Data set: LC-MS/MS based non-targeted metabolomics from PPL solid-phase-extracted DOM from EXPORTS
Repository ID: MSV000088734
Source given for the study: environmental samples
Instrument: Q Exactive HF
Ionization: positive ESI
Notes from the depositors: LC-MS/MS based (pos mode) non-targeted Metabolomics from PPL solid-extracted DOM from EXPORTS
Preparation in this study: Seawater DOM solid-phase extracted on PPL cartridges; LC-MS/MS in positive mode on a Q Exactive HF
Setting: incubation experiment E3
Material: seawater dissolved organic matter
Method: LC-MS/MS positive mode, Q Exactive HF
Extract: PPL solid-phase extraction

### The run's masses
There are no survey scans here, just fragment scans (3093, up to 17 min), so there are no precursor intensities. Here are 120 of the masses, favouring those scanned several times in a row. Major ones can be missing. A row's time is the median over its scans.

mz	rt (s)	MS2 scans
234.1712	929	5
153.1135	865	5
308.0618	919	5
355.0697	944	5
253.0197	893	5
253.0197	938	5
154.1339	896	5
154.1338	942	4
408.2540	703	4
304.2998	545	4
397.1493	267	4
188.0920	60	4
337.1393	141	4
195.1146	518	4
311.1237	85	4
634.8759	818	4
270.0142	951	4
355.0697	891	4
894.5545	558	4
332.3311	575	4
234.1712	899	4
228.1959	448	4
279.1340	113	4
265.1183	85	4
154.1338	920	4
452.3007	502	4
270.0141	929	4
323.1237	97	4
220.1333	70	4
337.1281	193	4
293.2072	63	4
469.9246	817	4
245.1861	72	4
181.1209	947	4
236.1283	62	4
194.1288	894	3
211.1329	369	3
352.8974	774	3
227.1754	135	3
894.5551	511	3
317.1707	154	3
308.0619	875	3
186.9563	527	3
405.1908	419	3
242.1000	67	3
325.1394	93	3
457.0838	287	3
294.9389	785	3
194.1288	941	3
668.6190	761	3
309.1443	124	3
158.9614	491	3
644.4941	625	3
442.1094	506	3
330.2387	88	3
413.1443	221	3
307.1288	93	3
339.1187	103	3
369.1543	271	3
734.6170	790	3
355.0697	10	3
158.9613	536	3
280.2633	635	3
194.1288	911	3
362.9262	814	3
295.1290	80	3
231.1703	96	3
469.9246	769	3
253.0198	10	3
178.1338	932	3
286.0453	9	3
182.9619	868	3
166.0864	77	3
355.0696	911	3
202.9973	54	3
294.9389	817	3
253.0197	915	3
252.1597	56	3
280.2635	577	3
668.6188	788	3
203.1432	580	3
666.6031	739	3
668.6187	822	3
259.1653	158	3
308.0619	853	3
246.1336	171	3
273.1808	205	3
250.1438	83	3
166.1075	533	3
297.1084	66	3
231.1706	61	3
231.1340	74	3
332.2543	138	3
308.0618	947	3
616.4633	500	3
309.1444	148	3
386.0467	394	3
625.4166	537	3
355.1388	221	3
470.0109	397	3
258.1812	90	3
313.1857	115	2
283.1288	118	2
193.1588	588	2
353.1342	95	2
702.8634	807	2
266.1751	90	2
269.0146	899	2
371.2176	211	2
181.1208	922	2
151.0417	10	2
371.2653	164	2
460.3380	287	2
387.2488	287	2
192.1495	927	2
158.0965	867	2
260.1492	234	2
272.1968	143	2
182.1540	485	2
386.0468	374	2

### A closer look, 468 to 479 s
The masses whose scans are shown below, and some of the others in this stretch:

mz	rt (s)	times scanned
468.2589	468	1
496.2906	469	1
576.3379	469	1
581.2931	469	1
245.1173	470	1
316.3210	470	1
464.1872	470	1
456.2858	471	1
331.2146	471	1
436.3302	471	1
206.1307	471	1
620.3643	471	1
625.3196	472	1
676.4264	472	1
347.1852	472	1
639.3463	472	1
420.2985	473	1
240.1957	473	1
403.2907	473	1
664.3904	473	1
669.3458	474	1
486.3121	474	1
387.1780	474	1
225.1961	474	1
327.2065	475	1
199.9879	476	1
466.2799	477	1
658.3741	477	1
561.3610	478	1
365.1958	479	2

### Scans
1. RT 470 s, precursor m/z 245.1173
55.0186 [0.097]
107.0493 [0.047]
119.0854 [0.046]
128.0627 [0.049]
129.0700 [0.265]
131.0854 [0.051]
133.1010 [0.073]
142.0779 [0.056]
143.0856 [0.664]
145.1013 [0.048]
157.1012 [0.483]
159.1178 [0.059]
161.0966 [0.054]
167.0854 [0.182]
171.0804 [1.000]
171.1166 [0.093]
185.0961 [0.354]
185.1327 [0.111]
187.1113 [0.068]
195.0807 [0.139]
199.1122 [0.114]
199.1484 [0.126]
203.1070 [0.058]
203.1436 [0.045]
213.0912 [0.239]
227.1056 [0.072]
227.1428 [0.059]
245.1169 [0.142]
Ion formula C15H17O3+; adduct and structure open. (p = 1.00)

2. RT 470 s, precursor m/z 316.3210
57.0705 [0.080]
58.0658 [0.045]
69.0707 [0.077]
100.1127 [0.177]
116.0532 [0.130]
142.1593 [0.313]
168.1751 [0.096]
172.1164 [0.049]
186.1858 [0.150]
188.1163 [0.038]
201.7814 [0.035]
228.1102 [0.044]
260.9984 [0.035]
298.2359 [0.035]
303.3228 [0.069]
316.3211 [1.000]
Ion formula C19H42NO2+; adduct and structure open. (p = 0.93)

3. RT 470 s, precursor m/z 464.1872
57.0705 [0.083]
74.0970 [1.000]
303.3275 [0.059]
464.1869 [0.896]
Candidate ion formulas, none certain: C18H30N3O11+ 0.14. Low-mass fragments fit 74.0970 C4H12N+.

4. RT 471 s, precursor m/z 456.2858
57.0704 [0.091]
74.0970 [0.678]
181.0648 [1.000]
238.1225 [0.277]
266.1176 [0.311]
Low-mass fragments fit 74.0970 C4H12N+, 57.0704 C4H9+.

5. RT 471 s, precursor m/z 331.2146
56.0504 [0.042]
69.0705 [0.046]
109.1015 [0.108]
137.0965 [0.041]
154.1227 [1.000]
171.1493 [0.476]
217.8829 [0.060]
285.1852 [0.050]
Low-mass fragments fit 171.1493 C9H19N2O+, 154.1227 C9H16NO+, 109.1015 C8H13+.

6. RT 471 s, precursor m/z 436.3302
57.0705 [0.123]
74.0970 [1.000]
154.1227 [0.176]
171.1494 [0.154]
Low-mass fragments fit 171.1494 C9H19N2O+, 154.1227 C9H16NO+, 74.0970 C4H12N+, 57.0705 C4H9+.

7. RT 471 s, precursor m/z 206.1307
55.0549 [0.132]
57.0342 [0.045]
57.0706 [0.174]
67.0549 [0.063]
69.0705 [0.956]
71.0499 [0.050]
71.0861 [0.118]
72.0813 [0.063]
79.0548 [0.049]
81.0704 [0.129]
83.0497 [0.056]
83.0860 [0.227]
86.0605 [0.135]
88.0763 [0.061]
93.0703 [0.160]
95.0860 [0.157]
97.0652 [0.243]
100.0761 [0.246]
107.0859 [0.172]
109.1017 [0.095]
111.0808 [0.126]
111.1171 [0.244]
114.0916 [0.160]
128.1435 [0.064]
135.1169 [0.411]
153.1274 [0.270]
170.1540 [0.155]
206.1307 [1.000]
Neutral losses: HCl to 170.1540. Low-mass fragments fit 153.1274 C10H17O+, 135.1169 C10H15+, 111.1171 C8H15+, 100.0761 C5H10NO+, 69.0705 C5H9+.

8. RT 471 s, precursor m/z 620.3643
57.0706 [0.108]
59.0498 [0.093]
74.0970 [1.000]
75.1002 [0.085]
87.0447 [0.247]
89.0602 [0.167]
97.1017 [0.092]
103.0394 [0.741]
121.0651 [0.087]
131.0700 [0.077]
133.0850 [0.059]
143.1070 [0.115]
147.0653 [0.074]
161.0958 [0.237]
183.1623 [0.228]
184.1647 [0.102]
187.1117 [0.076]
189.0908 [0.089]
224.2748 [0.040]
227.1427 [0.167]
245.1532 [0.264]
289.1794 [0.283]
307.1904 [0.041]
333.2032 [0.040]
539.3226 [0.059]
Ion formula C30H54NO12+; adduct and structure open. (p = 0.99) Class: Benzene and substituted derivatives.

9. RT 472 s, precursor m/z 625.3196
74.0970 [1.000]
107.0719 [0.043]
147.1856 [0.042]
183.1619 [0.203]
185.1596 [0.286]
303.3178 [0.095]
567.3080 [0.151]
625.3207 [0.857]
Ion formula C30H50NaO12+; adduct and structure open. Another ion of the same compound would help confirm this. Much of the strong signal is not assigned to this ion.

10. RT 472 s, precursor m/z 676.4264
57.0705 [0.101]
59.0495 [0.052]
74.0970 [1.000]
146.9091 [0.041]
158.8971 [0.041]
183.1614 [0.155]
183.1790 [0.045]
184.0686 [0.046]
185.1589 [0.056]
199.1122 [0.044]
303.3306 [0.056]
Low-mass fragments fit 74.0970 C4H12N+, 59.0495 C3H7O+, 57.0705 C4H9+.

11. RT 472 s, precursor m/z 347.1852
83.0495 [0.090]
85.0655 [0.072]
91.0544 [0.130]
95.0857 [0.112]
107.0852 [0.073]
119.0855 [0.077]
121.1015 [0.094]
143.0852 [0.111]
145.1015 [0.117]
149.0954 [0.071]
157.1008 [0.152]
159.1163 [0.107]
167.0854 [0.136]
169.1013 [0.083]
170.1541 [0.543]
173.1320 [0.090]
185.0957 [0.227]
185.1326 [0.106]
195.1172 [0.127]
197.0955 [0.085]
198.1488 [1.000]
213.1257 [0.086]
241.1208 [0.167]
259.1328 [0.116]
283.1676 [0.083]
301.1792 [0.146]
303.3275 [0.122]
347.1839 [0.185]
Fragment formulas: 185.0957 C13H13O+, 167.0854 C13H11+, 157.1008 C12H13+, 91.0544 C7H7+. Ion formula C20H27O5+; adduct and structure open.

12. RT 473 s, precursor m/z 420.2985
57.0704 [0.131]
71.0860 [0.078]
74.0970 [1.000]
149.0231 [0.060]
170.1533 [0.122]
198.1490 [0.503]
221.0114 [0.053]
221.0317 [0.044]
Low-mass fragments fit 74.0970 C4H12N+, 71.0860 C5H11+, 57.0704 C4H9+.

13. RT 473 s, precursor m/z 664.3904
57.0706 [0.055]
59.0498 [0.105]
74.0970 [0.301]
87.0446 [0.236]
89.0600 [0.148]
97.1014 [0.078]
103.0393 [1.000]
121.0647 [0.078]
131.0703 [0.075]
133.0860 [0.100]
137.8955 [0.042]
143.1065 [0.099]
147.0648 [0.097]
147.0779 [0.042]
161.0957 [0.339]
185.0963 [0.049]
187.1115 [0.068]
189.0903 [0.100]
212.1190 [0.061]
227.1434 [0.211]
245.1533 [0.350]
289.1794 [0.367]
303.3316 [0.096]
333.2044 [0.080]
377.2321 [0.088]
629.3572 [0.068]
Peaks explained: 245.1533 C16H21O2+, 161.0957 C11H13O+, 103.0393 C4H7O3+. Ion formula C32H58NO13+; adduct and structure open. (p = 0.99)

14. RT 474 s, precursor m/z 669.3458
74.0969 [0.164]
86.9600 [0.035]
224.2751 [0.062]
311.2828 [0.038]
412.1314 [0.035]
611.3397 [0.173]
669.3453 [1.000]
Ion formula C32H54NaO13+; adduct and structure open. Another ion of the same compound would help confirm this.

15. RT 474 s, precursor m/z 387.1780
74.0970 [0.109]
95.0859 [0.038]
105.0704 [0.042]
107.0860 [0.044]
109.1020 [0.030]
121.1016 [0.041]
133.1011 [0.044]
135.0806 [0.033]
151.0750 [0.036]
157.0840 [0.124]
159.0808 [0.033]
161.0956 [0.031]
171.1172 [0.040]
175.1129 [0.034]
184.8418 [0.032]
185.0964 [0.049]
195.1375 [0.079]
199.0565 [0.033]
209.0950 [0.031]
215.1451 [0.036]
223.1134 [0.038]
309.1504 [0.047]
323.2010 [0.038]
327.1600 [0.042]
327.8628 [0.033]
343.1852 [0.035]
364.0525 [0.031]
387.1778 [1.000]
Assigned ions: 309.1504 C20H21O3+, 185.0964 C13H13O+, 157.0840 C6H14NaO3+. Ion formula C20H28NaO6+; adduct and structure open. (p = 0.92)

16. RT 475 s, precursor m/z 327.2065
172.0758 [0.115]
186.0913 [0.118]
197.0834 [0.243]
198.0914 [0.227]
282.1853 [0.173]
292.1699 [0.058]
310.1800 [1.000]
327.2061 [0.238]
Ion C20H27N2O2+, likely [M+H]+ of C20H26N2O2; structure open.

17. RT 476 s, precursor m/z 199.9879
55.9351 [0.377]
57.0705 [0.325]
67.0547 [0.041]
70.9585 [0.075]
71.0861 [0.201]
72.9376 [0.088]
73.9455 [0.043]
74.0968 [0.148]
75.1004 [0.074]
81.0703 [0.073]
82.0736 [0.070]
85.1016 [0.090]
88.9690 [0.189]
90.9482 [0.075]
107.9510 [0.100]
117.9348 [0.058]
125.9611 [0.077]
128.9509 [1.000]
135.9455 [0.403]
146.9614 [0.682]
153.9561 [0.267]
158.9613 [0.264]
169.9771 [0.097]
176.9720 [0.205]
Reads as inorganic or metal-containing ion. (p = 0.80)

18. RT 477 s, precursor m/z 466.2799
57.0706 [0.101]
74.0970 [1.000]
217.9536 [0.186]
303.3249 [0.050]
Candidate ion formulas, none certain: C25H40NO7+ 0.26. Low-mass fragments fit 74.0970 C4H12N+.

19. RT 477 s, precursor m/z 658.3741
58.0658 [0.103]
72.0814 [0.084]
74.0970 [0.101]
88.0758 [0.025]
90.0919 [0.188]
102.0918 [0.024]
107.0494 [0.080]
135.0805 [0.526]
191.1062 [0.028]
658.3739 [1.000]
Low-mass fragments fit 135.0805 C9H11O+, 107.0494 C7H7O+, 90.0919 C4H12NO+, 74.0970 C4H12N+, 72.0814 C4H10N+.

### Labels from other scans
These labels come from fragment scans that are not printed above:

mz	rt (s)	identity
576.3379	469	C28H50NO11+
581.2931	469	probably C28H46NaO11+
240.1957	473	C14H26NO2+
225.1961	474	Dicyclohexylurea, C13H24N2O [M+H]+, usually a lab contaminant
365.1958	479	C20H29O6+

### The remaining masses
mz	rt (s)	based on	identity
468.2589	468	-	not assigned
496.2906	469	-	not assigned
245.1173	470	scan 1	C15H17O3+
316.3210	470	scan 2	C19H42NO2+
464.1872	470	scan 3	not assigned
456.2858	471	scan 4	not assigned
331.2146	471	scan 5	not assigned
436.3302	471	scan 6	not assigned
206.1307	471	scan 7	not assigned
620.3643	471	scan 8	C30H54NO12+
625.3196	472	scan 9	probably C30H50NaO12+ (the spectrum may be mixed)
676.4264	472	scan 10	not assigned
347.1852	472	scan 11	probably C20H27O5+
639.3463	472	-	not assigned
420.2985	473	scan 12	not assigned
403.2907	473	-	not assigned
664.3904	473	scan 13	C32H58NO13+
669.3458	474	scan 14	probably C32H54NaO13+
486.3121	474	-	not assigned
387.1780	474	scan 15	C20H28NaO6+
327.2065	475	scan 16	probably C20H26N2O2 [M+H]+
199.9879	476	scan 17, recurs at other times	probably an inorganic or metal-containing ion (perhaps background, or a peak's tail)
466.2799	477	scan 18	not assigned
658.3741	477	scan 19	not assigned
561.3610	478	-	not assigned